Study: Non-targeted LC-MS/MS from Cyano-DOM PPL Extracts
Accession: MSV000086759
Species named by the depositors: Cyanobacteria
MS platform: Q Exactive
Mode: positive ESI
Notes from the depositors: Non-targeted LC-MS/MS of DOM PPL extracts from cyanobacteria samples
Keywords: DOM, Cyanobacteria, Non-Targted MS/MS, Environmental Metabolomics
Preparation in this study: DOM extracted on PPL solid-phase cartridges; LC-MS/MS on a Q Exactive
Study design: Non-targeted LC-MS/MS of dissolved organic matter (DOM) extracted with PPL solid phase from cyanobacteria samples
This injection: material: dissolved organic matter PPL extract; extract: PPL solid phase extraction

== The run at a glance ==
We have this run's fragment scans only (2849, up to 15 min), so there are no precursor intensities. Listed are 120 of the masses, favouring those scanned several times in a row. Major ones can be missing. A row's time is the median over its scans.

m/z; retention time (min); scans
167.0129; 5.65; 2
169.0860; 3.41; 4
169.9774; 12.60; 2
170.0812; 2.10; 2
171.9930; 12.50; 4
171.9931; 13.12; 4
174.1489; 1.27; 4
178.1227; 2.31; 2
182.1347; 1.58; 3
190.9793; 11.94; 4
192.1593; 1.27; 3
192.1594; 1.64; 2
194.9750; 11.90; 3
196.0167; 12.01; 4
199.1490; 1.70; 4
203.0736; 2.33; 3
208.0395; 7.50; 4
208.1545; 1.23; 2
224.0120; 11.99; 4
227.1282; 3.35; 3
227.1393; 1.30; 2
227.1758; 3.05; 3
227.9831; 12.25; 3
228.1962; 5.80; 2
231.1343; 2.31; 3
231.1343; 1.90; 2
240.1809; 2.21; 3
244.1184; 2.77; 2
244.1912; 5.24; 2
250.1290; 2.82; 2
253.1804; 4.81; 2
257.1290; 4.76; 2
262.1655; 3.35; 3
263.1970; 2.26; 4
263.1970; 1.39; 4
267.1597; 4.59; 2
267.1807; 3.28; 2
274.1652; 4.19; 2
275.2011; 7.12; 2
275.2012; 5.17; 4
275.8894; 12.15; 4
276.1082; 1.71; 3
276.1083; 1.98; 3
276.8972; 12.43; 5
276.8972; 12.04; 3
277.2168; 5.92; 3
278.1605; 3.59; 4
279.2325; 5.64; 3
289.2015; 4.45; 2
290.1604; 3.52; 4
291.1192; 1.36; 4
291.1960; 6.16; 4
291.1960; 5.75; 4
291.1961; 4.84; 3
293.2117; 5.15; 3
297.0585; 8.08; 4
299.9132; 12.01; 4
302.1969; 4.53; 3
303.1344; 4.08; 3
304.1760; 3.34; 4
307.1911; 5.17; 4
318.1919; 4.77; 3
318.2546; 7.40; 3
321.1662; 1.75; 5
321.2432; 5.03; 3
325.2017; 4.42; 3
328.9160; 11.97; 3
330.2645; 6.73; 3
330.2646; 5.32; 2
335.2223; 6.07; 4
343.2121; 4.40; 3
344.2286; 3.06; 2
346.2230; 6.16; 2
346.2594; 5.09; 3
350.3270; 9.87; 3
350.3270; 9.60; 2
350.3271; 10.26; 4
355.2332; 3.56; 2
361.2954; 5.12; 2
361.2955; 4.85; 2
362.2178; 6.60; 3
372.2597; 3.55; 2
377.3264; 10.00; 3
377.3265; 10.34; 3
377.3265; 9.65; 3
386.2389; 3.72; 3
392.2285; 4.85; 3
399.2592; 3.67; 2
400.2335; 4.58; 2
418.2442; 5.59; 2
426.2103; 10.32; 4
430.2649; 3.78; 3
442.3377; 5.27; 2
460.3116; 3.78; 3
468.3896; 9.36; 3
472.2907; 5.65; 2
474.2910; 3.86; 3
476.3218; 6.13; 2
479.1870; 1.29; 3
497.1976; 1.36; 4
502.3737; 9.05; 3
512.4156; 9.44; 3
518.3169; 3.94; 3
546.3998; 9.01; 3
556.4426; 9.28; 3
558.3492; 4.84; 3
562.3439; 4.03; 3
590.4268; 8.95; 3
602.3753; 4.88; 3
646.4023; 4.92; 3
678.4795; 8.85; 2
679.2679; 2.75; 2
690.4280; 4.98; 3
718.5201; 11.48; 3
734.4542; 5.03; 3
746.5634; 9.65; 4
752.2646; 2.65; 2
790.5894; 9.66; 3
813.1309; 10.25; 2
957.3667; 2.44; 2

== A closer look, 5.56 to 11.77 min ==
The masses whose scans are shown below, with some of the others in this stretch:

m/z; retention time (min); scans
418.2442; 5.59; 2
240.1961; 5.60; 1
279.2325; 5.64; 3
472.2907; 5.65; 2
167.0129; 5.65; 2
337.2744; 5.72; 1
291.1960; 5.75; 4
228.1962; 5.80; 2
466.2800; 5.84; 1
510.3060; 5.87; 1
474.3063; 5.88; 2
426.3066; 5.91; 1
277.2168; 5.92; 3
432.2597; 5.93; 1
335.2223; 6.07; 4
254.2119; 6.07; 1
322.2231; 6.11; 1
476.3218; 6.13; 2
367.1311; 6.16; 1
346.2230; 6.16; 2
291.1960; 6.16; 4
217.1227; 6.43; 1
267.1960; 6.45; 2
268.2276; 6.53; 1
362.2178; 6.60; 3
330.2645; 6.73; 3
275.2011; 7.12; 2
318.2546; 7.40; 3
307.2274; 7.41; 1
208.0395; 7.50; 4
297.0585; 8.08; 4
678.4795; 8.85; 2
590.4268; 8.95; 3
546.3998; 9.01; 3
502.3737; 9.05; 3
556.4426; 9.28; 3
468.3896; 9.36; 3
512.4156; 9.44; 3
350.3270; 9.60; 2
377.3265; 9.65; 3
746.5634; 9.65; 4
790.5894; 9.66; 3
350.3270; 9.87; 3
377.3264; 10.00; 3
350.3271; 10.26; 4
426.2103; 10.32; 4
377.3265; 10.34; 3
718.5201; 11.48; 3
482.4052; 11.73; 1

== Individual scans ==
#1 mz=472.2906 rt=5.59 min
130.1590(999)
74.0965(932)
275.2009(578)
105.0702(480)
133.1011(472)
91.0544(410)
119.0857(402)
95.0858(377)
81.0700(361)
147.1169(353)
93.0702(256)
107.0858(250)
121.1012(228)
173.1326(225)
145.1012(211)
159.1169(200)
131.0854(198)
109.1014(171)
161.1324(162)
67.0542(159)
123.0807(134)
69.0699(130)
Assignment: Ion formula probably C24H42NO8+. Estimated probability 0.62.
Peak assignments: 275.2009 C18H27O2+; 173.1326 C13H17+; 161.1324 C12H17+; 159.1169 C12H15+; 147.1169 C11H15+; 145.1012 C11H13+; 133.1011 C10H13+; 131.0854 C10H11+; 123.0807 C8H11O+; 121.1012 C9H13+; 119.0857 C9H11+; 109.1014 C8H13+; 107.0858 C8H11+; 105.0702 C8H9+; 95.0858 C7H11+; 93.0702 C7H9+; 91.0544 C7H7+; 81.0700 C6H9+; 69.0699 C5H9+; 67.0542 C5H7+

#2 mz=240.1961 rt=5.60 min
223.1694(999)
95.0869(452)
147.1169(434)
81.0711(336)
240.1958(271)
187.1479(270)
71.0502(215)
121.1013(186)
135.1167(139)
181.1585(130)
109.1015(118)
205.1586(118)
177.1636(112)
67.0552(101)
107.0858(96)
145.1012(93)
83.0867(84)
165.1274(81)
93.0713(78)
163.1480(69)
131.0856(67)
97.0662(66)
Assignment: Ion formula C14H26NO2+; adduct and structure open. Estimated probability 0.99.
Peak assignments: 240.1958 C14H26NO2+ (precursor); 223.1694 C14H23O2+ (loss of NH3); 205.1586 C14H21O+ (loss of H2O + NH3); 187.1479 C14H19+ (loss of 2 H2O + NH3); 181.1585 C12H21O+ (loss of C2H5NO); 177.1636 C13H21+ (loss of CH5NO2); 165.1274 C11H17O+ (loss of C3H9NO); 163.1480 C12H19+ (loss of C2H7NO2); 147.1169 C11H15+; 145.1012 C11H13+; 135.1167 C10H15+; 131.0856 C10H11+; 121.1013 C9H13+; 109.1015 C8H13+; 107.0858 C8H11+; 71.0502 C4H7O+; 67.0552 C5H7+

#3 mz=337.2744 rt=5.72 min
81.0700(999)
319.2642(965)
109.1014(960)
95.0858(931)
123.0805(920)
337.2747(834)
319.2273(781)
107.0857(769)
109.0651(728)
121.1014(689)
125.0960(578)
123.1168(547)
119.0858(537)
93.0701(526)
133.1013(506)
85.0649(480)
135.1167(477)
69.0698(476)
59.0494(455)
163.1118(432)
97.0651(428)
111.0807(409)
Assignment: Ion formula C21H37O3+; adduct and structure open. Estimated probability 0.99.
Peak assignments: 337.2747 C21H37O3+ (precursor); 319.2642 C21H35O2+ (loss of H2O); 163.1118 C11H15O+; 135.1167 C10H15+; 133.1013 C10H13+; 125.0960 C8H13O+; 123.1168 C9H15+; 123.0805 C8H11O+; 121.1014 C9H13+; 119.0858 C9H11+; 111.0807 C7H11O+; 109.1014 C8H13+; 109.0651 C7H9O+; 107.0857 C8H11+; 97.0651 C6H9O+; 95.0858 C7H11+; 93.0701 C7H9+; 85.0649 C5H9O+; 81.0700 C6H9+; 69.0698 C5H9+; 59.0494 C3H7O+

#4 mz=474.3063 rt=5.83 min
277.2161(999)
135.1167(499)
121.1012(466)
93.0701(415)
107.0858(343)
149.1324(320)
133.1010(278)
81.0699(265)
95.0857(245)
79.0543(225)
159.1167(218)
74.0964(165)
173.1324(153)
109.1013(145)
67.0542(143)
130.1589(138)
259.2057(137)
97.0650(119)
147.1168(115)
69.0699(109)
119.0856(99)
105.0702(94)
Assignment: Likely formula C24H40O8 ([M+NH4]+, ion C24H44NO8+). Estimated probability 0.96.
Peak assignments: 277.2161 C18H29O2+; 259.2057 C18H27O+; 173.1324 C13H17+; 159.1167 C12H15+; 149.1324 C11H17+; 147.1168 C11H15+; 135.1167 C10H15+; 133.1010 C10H13+; 121.1012 C9H13+; 119.0856 C9H11+; 109.1013 C8H13+; 107.0858 C8H11+; 105.0702 C8H9+; 97.0650 C6H9O+; 95.0857 C7H11+; 93.0701 C7H9+; 81.0699 C6H9+; 79.0543 C6H7+; 69.0699 C5H9+; 67.0542 C5H7+

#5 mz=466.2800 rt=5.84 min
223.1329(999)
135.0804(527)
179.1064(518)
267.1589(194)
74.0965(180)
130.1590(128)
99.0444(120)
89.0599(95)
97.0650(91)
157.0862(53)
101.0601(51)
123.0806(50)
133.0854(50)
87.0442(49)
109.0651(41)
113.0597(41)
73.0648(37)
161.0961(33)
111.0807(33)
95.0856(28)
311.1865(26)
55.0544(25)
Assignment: Likely formula C25H36O7 ([M+NH4]+, ion C25H40NO7+). Estimated probability 0.94. Class: Benzene and substituted derivatives.
Structure candidates for C25H36O7 [M+NH4]+, most likely first: 0.21 CC(C)(c1ccc(OCCOCCO)cc1)c1ccc(OCCOCCOCCO)cc1 (in silico); 0.79 something else
Peak assignments: 267.1589 C15H23O4+; 223.1329 C13H19O3+; 179.1064 C11H15O2+; 157.0862 C8H13O3+; 135.0804 C9H11O+; 123.0806 C8H11O+; 113.0597 C6H9O2+; 109.0651 C7H9O+; 101.0601 C5H9O2+; 99.0444 C5H7O2+; 97.0650 C6H9O+; 87.0442 C4H7O2+

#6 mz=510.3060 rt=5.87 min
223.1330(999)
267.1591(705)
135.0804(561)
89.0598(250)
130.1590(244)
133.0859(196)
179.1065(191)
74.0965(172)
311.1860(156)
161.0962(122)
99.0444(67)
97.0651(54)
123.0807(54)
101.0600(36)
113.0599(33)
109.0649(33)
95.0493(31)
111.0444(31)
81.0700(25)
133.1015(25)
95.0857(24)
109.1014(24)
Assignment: Ion formula C27H44NO8+; adduct and structure open. Estimated probability 0.98. Class: Benzene and substituted derivatives.
Peak assignments: 311.1860 C17H27O5+; 267.1591 C15H23O4+; 223.1330 C13H19O3+; 179.1065 C11H15O2+; 161.0962 C11H13O+; 135.0804 C9H11O+; 123.0807 C8H11O+; 99.0444 C5H7O2+; 97.0651 C6H9O+

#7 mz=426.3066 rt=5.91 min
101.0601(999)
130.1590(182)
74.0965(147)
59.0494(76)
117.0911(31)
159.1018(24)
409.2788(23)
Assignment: Ion formula probably C20H44NO8+. Estimated probability 0.77.
Peak assignments: 101.0601 C5H9O2+; 59.0494 C3H7O+

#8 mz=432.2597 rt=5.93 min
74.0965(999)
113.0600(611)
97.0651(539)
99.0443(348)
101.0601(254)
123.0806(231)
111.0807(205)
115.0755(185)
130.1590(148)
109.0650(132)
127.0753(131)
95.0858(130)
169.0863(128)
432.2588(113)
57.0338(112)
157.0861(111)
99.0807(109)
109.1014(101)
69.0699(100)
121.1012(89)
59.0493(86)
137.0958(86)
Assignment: Ion formula probably C21H38NO8+. Estimated probability 0.89.
Peak assignments: 432.2588 C21H38NO8+ (precursor); 169.0863 C9H13O3+; 157.0861 C8H13O3+; 137.0958 C9H13O+; 127.0753 C7H11O2+; 123.0806 C8H11O+; 121.1012 C9H13+; 115.0755 C6H11O2+; 113.0600 C6H9O2+; 111.0807 C7H11O+; 109.1014 C8H13+; 109.0650 C7H9O+; 101.0601 C5H9O2+; 99.0807 C6H11O+; 99.0443 C5H7O2+; 97.0651 C6H9O+; 95.0858 C7H11+; 69.0699 C5H9+; 59.0493 C3H7O+; 57.0338 C3H5O+

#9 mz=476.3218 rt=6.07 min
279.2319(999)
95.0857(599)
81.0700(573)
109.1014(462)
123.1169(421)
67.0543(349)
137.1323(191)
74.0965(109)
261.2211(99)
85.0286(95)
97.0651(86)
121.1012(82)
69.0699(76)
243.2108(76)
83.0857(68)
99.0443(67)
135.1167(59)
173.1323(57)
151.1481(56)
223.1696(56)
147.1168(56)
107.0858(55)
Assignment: Likely formula C24H42O8 ([M+NH4]+, ion C24H46NO8+). Estimated probability 0.93.
Peak assignments: 279.2319 C18H31O2+; 261.2211 C18H29O+; 243.2108 C18H27+; 223.1696 C14H23O2+; 173.1323 C13H17+; 151.1481 C11H19+; 147.1168 C11H15+; 137.1323 C10H17+; 135.1167 C10H15+; 123.1169 C9H15+; 121.1012 C9H13+; 109.1014 C8H13+; 107.0858 C8H11+; 99.0443 C5H7O2+; 97.0651 C6H9O+; 95.0857 C7H11+; 85.0286 C4H5O2+; 83.0857 C6H11+; 81.0700 C6H9+; 69.0699 C5H9+; 67.0543 C5H7+

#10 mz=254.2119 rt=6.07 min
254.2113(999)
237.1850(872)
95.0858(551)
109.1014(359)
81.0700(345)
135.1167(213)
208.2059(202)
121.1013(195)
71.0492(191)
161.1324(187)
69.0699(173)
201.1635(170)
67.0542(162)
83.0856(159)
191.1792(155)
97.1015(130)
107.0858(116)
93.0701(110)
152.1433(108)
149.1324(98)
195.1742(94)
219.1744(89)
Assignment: Ion formula C15H28NO2+; adduct and structure open. Estimated probability 1.00.
Peak assignments: 254.2113 C15H28NO2+ (precursor); 237.1850 C15H25O2+ (loss of NH3); 219.1744 C15H23O+ (loss of H2O + NH3); 208.2059 C14H26N+ (loss of CH2O2); 201.1635 C15H21+ (loss of 2 H2O + NH3); 195.1742 C13H23O+ (loss of C2H5NO); 191.1792 C14H23+ (loss of CH5NO2); 161.1324 C12H17+; 152.1433 C10H18N+; 149.1324 C11H17+; 135.1167 C10H15+; 121.1013 C9H13+; 109.1014 C8H13+; 107.0858 C8H11+; 97.1015 C7H13+; 95.0858 C7H11+; 93.0701 C7H9+; 83.0856 C6H11+; 81.0700 C6H9+; 71.0492 C4H7O+; 69.0699 C5H9+; 67.0542 C5H7+

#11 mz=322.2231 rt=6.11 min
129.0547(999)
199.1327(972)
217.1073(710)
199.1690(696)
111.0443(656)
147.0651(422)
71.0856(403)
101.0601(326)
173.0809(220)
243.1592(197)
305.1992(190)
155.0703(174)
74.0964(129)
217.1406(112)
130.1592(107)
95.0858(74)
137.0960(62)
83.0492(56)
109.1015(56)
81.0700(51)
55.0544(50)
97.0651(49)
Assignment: Likely formula C15H28O6 ([M+NH4]+, ion C15H32NO6+). Estimated probability 0.99.
Peak assignments: 243.1592 C13H23O4+; 199.1690 C12H23O2+; 173.0809 C8H13O4+; 155.0703 C8H11O3+; 147.0651 C6H11O4+; 137.0960 C9H13O+; 129.0547 C6H9O3+; 111.0443 C6H7O2+; 109.1015 C8H13+; 101.0601 C5H9O2+; 97.0651 C6H9O+; 95.0858 C7H11+; 83.0492 C5H7O+; 81.0700 C6H9+; 71.0856 C5H11+; 55.0544 C4H7+

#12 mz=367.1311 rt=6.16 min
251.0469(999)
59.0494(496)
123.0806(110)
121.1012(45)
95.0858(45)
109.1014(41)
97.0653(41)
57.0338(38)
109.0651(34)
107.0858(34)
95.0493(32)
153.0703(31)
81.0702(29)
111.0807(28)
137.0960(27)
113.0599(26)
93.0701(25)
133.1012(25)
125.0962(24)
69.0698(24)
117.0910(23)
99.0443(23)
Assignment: Likely formula C18H23O6P ([M+H]+, ion C18H24O6P+). Estimated probability 0.93.
Peak assignments: 251.0469 C12H12O4P+; 123.0806 C8H11O+; 121.1012 C9H13+; 109.1014 C8H13+; 97.0653 C6H9O+; 95.0858 C7H11+; 59.0494 C3H7O+

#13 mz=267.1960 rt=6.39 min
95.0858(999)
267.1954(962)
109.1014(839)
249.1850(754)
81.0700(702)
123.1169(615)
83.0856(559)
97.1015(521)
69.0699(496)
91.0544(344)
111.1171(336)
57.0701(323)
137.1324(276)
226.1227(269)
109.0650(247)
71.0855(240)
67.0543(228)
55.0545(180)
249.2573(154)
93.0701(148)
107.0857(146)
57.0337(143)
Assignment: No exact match. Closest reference: FA 18:1;O2 ([M+H-H2O]+ 297.2424), shifted by -30.0470 (-C2H6). 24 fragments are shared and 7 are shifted. That gives C16H27O3+. The link is tentative.
Peak assignments: 267.1954 C16H27O3+ (precursor); 249.1850 C16H25O2+ (loss of H2O); 137.1324 C10H17+; 123.1169 C9H15+; 111.1171 C8H15+; 109.1014 C8H13+; 109.0650 C7H9O+; 107.0857 C8H11+; 97.1015 C7H13+; 95.0858 C7H11+; 93.0701 C7H9+; 91.0544 C7H7+; 83.0856 C6H11+; 81.0700 C6H9+; 71.0855 C5H11+; 69.0699 C5H9+; 67.0543 C5H7+; 57.0701 C4H9+; 57.0337 C3H5O+; 55.0545 C4H7+

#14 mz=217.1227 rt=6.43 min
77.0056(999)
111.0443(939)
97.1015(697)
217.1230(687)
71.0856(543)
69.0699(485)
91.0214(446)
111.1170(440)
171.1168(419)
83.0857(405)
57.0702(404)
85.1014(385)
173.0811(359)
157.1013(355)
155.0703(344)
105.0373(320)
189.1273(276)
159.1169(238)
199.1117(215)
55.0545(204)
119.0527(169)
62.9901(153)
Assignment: Ion formula C14H17O2+; adduct and structure open. Estimated probability 0.99.
Peak assignments: 217.1230 C14H17O2+ (precursor); 199.1117 C14H15O+ (loss of H2O); 189.1273 C13H17O+ (loss of CO); 171.1168 C13H15+ (loss of CH2O2); 159.1169 C12H15+ (loss of C2H2O2); 157.1013 C12H13+ (loss of C2H4O2); 111.0443 C6H7O2+; 97.1015 C7H13+; 85.1014 C6H13+; 83.0857 C6H11+; 71.0856 C5H11+; 69.0699 C5H9+; 57.0702 C4H9+; 55.0545 C4H7+

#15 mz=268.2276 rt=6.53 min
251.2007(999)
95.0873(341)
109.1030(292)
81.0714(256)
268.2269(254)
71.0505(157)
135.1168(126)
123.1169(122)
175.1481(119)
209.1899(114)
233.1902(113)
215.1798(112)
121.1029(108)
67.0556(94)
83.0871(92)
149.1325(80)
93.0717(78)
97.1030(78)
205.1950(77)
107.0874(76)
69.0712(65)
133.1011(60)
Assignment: Ion formula probably C16H30NO2+. This spectrum alone may not be enough to confirm it. Estimated probability 0.54.
Peak assignments: 268.2269 C16H30NO2+ (precursor); 251.2007 C16H27O2+ (loss of NH3); 233.1902 C16H25O+ (loss of H2O + NH3); 215.1798 C16H23+ (loss of 2 H2O + NH3); 209.1899 C14H25O+ (loss of C2H5NO); 205.1950 C15H25+ (loss of CH5NO2); 175.1481 C13H19+; 149.1325 C11H17+; 135.1168 C10H15+; 133.1011 C10H13+; 123.1169 C9H15+

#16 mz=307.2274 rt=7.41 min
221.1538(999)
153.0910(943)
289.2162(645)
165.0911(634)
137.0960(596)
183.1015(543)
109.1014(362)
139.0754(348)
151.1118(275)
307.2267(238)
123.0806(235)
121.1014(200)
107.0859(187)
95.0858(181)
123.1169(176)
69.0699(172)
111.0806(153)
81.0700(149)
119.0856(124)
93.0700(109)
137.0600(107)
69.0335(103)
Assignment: Ion formula C19H31O3+; adduct and structure open. Estimated probability 1.00.
Peak assignments: 307.2267 C19H31O3+ (precursor); 289.2162 C19H29O2+ (loss of H2O); 221.1538 C14H21O2+ (loss of C5H10O); 183.1015 C10H15O3+; 165.0911 C10H13O2+; 153.0910 C9H13O2+; 151.1118 C10H15O+; 139.0754 C8H11O2+; 137.0960 C9H13O+; 137.0600 C8H9O2+; 123.1169 C9H15+; 123.0806 C8H11O+; 121.1014 C9H13+; 119.0856 C9H11+; 111.0806 C7H11O+; 109.1014 C8H13+; 107.0859 C8H11+; 95.0858 C7H11+; 93.0700 C7H9+; 81.0700 C6H9+; 69.0699 C5H9+; 69.0335 C4H5O+

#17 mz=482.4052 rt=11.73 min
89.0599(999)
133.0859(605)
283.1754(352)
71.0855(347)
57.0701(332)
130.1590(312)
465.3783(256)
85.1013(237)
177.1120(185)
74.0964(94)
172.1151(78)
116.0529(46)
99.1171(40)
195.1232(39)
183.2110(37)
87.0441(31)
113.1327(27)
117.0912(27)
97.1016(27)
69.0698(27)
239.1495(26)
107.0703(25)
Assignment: Ion formula C25H56NO7+; adduct and structure open. This scan alone may not settle the call. Estimated probability 0.95.
Peak assignments: 465.3783 C25H53O7+ (loss of NH3); 283.1754 C12H27O7+; 99.1171 C7H15+; 85.1013 C6H13+; 71.0855 C5H11+; 57.0701 C4H9+

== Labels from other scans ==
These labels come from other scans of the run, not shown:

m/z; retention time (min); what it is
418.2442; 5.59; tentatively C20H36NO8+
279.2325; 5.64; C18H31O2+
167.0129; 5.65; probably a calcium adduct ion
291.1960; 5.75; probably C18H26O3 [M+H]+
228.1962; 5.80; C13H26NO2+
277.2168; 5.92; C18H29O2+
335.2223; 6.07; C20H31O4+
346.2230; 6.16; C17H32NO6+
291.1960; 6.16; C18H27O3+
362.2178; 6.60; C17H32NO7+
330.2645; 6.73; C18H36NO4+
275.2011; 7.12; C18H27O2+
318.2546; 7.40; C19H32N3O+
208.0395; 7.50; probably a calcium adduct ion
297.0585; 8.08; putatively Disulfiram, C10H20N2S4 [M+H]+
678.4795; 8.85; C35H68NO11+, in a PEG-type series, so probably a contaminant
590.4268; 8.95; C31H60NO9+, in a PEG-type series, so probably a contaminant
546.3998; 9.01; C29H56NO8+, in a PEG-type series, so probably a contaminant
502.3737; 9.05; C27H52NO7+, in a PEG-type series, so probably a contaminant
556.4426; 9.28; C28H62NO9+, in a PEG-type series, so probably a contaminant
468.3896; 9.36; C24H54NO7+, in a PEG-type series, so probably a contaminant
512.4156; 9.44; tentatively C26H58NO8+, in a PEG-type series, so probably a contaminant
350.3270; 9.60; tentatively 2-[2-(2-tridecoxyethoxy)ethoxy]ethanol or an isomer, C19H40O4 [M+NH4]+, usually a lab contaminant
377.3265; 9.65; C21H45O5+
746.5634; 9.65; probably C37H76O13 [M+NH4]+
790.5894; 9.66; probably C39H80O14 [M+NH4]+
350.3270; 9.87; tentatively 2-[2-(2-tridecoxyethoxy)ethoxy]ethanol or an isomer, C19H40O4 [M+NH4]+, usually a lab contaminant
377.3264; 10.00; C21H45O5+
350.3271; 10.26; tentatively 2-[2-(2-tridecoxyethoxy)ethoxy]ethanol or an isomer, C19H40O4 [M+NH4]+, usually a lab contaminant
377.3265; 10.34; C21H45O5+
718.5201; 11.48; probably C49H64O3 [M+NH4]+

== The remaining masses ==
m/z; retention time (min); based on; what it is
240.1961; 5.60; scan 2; C14H26NO2+
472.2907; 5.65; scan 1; tentatively C24H42NO8+
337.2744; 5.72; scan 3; C21H37O3+
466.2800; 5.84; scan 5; probably C25H36O7 [M+NH4]+
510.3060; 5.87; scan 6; C27H44NO8+
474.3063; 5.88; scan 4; probably C24H40O8 [M+NH4]+
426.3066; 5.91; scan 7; tentatively C20H44NO8+
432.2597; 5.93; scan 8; tentatively C21H38NO8+
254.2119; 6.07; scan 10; C15H28NO2+
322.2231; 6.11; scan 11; probably C15H28O6 [M+NH4]+
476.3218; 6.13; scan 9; probably C24H42O8 [M+NH4]+
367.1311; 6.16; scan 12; probably C18H23O6P [M+H]+
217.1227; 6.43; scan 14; C14H17O2+
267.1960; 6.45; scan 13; C16H27O3+
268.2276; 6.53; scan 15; tentatively C16H30NO2+
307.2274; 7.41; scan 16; C19H31O3+
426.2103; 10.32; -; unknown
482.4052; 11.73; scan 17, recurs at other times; probably C25H56NO7+ (perhaps background, or a peak's tail)